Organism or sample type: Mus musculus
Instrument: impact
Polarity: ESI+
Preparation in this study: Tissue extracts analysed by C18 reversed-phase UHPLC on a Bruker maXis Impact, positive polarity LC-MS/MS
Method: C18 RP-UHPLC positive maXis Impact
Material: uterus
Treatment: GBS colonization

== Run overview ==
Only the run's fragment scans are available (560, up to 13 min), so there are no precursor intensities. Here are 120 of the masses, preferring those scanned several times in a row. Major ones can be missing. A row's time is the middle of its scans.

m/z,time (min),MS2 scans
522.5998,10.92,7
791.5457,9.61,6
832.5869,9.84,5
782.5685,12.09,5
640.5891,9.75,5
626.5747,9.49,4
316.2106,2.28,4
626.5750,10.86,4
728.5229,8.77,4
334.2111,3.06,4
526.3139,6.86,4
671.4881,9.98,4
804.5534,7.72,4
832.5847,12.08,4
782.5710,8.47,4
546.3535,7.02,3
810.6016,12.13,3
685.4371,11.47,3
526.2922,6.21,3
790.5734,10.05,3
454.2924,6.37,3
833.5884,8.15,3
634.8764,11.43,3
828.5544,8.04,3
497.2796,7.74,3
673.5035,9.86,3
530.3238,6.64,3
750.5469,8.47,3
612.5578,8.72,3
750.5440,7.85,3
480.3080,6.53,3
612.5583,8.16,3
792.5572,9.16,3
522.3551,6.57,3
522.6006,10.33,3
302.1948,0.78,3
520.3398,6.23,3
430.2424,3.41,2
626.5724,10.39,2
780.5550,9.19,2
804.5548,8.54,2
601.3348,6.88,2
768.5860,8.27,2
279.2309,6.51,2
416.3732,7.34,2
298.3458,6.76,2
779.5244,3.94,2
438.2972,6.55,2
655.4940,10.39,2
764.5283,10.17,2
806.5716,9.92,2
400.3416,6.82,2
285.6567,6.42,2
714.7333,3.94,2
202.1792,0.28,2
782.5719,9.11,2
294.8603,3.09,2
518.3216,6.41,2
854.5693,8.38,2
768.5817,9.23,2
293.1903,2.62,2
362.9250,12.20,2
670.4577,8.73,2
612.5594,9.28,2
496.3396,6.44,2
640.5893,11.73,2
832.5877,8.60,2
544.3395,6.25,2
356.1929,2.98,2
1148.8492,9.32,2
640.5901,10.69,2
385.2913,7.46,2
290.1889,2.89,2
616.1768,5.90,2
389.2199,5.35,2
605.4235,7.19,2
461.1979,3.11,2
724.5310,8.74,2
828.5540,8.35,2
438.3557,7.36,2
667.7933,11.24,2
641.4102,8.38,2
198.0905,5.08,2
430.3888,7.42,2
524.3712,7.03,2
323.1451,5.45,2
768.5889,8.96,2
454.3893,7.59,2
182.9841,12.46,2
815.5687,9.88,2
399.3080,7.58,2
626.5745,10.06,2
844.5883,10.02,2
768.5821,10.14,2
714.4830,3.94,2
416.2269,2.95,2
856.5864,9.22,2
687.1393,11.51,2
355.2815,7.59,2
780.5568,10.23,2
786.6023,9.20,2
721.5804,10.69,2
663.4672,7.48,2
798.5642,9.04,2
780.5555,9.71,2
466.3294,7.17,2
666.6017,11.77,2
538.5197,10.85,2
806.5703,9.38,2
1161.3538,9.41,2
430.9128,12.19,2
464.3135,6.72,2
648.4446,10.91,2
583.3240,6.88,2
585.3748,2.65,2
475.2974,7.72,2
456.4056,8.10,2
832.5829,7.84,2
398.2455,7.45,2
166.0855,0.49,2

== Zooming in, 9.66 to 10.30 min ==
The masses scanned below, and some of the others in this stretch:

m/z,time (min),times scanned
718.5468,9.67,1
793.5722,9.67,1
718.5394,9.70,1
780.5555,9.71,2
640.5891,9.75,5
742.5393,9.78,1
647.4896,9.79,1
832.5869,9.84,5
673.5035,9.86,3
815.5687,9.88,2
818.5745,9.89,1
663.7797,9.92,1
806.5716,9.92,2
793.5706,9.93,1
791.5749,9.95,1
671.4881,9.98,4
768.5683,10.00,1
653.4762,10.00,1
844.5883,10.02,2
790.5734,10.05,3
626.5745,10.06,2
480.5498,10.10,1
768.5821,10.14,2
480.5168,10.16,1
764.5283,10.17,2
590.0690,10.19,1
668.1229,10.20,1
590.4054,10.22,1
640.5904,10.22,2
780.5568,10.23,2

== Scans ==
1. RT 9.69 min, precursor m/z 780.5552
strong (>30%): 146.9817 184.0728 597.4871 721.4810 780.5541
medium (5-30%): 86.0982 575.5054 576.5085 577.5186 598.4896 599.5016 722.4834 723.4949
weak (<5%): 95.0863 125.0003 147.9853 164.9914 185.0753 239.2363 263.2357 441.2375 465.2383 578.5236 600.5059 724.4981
Tentative composition C42H80NNaO8P+. Estimated probability 0.62. Likely class: Glycerophospholipids.
Peak formulas, by exact mass:
  780.5541: C42H80NNaO8P+ precursor
  723.4949: C39H73NaO8P+ (loss of C3H7N)
  721.4810: C39H71NaO8P+ (loss of C3H9N)
  164.9914: C2H7NaO5P+
  146.9817: C2H5NaO4P+

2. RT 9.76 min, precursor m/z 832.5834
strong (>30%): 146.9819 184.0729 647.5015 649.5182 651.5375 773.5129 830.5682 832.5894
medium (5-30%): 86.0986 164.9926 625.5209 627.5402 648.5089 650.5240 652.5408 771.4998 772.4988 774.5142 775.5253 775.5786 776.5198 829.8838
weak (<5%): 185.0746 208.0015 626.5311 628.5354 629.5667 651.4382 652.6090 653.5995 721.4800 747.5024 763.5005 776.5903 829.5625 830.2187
Tentative composition C48H83NO8P+. A better scan would help confirm this. Estimated probability 0.86.
Peak formulas, by exact mass:
  832.5894: C48H83NO8P+ precursor
  776.5903: C46H83NO6P+ (loss of C2O2)
  775.5253: C45H76O8P+ (loss of C3H7N)
  773.5129: C45H74O8P+ (loss of C3H9N)
  648.5089: C39H71NO4P+
  625.5209: C41H69O4+

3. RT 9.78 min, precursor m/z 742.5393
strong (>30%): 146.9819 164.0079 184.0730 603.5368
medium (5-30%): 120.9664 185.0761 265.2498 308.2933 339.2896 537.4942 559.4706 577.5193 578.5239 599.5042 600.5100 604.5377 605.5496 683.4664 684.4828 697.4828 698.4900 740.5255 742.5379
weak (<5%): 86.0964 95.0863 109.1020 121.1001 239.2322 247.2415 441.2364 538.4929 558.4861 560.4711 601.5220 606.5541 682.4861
Tentative composition C41H77NO8P+.
Peak formulas, by exact mass:
  742.5379: C41H77NO8P+ precursor
  697.4828: C39H70O8P+ (loss of C2H7N)
  683.4664: C38H68O8P+ (loss of C3H9N)
  605.5496: C39H73O4+
  603.5368: C39H71O4+
  599.5042: C39H67O4+
  577.5193: C37H69O4+
  559.4706: C36H63O4+
  558.4861: C36H64NO3+
  339.2896: C21H39O3+
  308.2933: C20H38NO+
  109.1020: C8H13+
  95.0863: C7H11+

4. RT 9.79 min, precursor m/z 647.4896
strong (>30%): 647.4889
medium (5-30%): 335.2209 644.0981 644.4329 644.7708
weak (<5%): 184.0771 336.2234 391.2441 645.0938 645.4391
Tentative composition C37H68NaO7+. A better scan would help confirm this.

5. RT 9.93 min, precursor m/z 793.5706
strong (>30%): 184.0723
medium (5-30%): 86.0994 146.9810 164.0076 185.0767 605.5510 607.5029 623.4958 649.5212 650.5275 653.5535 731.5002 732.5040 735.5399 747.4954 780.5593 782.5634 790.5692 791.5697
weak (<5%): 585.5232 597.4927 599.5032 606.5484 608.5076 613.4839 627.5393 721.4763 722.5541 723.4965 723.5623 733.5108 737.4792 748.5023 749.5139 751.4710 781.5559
Tentatively the lipid PS 35:1 (C41H78NO10P, [M+NH4]+). Estimated probability 0.56.
Peak formulas, by exact mass:
  733.5108: C38H74N2O9P+ (loss of C3H8O)
  732.5040: C38H73N2O9P+•
  731.5002: C38H72N2O9P+
  650.5275: C39H73NO4P+

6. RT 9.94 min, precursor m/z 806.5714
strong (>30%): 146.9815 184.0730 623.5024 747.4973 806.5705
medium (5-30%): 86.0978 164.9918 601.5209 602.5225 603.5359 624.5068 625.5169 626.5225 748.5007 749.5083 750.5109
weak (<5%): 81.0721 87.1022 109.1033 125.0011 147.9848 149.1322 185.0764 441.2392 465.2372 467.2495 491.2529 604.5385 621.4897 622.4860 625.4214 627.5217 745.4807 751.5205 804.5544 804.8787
The ion is C46H81NO8P+. Estimated probability 0.95. Likely class: Glycerophospholipids.
Peak formulas, by exact mass:
  806.5705: C46H81NO8P+ precursor
  749.5083: C43H74O8P+ (loss of C3H7N)
  747.4973: C43H72O8P+ (loss of C3H9N)
  603.5359: C39H71O4+
  601.5209: C39H69O4+

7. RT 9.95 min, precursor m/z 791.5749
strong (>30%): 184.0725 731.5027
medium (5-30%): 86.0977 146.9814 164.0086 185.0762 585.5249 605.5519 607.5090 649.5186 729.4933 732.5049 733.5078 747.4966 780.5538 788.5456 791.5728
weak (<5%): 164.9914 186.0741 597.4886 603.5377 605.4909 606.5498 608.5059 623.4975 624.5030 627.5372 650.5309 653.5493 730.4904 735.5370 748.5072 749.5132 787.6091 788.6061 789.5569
Tentative composition C44H82NNaO7P+. Estimated probability 0.66. Likely class: Glycerophospholipids. What was isolated is the M+1 isotope of that ion.

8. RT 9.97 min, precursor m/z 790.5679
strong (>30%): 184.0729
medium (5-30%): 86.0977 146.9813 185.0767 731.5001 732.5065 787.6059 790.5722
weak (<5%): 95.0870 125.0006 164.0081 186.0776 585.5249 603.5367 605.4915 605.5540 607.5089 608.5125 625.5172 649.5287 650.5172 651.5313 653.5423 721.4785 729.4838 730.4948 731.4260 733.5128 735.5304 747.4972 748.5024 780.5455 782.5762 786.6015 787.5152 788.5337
Tentative composition C44H82NNaO7P+. Estimated probability 0.67. Likely class: Glycerophospholipids. A better scan would help confirm this.
Peak formulas, by exact mass:
  790.5722: C44H82NNaO7P+ precursor
  732.5065: C41H74NaO7P+•
  731.5001: C41H73NaO7P+ (loss of C3H9N)
  585.5249: C39H69O3+
  164.0081: C2H8NNaO4P+
  146.9813: C2H5NaO4P+

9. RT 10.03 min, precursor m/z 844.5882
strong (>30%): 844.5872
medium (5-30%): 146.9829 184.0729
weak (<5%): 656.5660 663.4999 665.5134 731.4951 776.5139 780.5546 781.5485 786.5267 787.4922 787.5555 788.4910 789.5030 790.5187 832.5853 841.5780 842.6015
Tentative composition C49H83NO8P+.
Peak formulas, by exact mass:
  844.5872: C49H83NO8P+ precursor
  780.5546: C44H79NO8P+ (loss of C5H4)
  776.5139: C48H73O6P+•
  663.4999: C43H67O5+

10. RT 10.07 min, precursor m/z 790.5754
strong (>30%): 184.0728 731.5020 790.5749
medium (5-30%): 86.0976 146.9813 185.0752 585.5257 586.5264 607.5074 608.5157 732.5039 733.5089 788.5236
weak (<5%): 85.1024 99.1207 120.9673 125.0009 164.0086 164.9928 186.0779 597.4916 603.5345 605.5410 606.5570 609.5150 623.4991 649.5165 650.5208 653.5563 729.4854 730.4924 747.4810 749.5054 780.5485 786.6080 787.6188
Tentative composition C44H82NNaO7P+. Estimated probability 0.75. Likely class: Glycerophospholipids.
Peak formulas, by exact mass:
  790.5749: C44H82NNaO7P+ precursor
  731.5020: C41H73NaO7P+ (loss of C3H9N)
  585.5257: C39H69O3+
  146.9813: C2H5NaO4P+

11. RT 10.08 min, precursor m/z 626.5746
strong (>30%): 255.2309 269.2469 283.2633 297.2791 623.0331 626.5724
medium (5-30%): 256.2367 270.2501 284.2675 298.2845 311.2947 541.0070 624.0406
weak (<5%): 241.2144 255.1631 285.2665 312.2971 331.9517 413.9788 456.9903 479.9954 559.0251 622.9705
Candidate ion formulas, none certain: C38H76NO5+ 0.26. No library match.

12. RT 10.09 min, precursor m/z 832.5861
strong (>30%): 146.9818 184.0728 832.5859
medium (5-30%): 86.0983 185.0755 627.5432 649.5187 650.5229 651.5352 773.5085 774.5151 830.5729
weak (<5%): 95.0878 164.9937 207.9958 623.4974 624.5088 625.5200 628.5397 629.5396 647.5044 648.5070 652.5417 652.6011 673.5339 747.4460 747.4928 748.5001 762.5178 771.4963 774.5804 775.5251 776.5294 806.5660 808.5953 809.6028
Tentative composition C46H84NNaO8P+. Estimated probability 0.61. Likely class: Glycerophospholipids.
Peak formulas, by exact mass:
  832.5859: C46H84NNaO8P+ precursor
  775.5251: C43H77NaO8P+ (loss of C3H7N)
  774.5151: C43H76NaO8P+•
  773.5085: C43H75NaO8P+ (loss of C3H9N)
  627.5432: C36H77NaO4P+
  146.9818: C2H5NaO4P+

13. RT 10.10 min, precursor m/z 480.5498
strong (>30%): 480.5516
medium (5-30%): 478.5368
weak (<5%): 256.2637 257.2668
The ion is C33H70N+.

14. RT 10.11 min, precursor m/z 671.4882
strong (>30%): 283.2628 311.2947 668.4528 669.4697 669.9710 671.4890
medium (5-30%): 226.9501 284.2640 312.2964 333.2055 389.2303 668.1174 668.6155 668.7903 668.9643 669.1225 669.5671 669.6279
Tentative composition C39H68NaO7+. A better scan would help confirm this.

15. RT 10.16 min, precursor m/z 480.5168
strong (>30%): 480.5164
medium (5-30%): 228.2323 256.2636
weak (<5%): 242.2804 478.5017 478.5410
The ion is C32H66NO+. A better scan would help confirm this. Estimated probability 0.91.
Candidates for C32H65NO [M+H]+, with the chance of each:
  N-hexadecylhexadecanamide, CCCCCCCCCCCCCCCCNC(=O)CCCCCCCCCCCCCCC 0.27
  2-ethyl-N-hexadecyltetradecanamide, CCCCCCCCCCCCCCCCNC(=O)C(CC)CCCCCCCCCCCC 0.06
  none of these 0.67
Peak formulas, by exact mass:
  480.5164: C32H66NO+ precursor
  256.2636: C16H34NO+
  228.2323: C14H30NO+

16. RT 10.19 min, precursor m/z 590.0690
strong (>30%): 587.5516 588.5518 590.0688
Likely inorganic or metal-containing ion. A better scan would help confirm this. Estimated probability 0.78.

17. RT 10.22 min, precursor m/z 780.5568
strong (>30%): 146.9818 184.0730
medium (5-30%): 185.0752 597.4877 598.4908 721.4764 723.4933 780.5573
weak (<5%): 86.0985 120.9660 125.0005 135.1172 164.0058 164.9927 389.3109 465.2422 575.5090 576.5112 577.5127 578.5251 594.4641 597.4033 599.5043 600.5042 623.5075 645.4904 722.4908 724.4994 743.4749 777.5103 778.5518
Tentative composition C42H80NNaO8P+. Estimated probability 0.62. Likely class: Glycerophospholipids.
Peak formulas, by exact mass:
  723.4933: C39H73NaO8P+ (loss of C3H7N)
  721.4764: C39H71NaO8P+ (loss of C3H9N)
  599.5043: C39H67O4+
  146.9818: C2H5NaO4P+

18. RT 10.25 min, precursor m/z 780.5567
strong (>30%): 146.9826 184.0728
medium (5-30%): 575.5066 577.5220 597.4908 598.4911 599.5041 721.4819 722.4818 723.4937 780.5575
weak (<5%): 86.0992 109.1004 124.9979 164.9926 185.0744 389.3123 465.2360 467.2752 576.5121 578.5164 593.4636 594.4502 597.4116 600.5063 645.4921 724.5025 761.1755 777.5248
Tentative composition C42H80NNaO8P+. Estimated probability 0.62. Likely class: Glycerophospholipids.
Peak formulas, by exact mass:
  780.5575: C42H80NNaO8P+ precursor
  723.4937: C39H73NaO8P+ (loss of C3H7N)
  598.4911: C33H70NNaO4P+
  597.4908: C39H65O4+
  146.9826: C2H5NaO4P+

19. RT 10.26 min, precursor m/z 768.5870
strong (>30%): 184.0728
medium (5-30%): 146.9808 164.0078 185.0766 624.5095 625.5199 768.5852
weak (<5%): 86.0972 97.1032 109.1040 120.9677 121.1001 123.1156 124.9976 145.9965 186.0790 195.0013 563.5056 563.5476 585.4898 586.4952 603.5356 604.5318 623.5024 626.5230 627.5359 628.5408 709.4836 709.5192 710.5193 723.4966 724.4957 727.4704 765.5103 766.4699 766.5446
Likely the lipid PC O-36:4 (C44H82NO7P, [M+H]+). Estimated probability 0.88.
Peak formulas, by exact mass:
  768.5852: C44H83NO7P+ precursor
  624.5095: C37H71NO4P+
  120.9677: C2H2O4P+

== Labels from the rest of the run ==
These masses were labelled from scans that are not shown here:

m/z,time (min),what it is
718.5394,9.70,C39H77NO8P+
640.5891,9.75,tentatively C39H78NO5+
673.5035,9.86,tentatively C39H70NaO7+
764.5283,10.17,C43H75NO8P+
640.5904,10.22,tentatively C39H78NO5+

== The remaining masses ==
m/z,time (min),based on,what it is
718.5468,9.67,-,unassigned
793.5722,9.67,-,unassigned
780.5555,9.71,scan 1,tentatively C42H80NNaO8P+
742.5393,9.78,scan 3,tentatively C41H77NO8P+
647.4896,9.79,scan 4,tentatively C37H68NaO7+
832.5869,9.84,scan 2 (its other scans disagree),tentatively C48H83NO8P+
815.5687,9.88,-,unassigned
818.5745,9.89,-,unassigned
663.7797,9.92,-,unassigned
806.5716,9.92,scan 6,C46H81NO8P+
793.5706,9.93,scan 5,"tentatively PS 35:1, C41H78NO10P [M+NH4]+"
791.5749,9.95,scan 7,perhaps an isotope peak of C44H82NNaO7P+
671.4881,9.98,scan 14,tentatively C39H68NaO7+
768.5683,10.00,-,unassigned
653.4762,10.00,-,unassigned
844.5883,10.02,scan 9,tentatively C49H83NO8P+
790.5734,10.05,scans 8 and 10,tentatively C44H82NNaO7P+
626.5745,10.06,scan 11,unassigned
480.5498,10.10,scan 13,probably C33H70N+
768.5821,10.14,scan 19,"likely PC O-36:4, C44H82NO7P [M+H]+"
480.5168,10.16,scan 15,probably C32H66NO+
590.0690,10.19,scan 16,probably an inorganic or metal-containing ion
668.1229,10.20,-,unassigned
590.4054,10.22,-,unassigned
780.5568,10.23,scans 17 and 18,tentatively C42H80NNaO8P+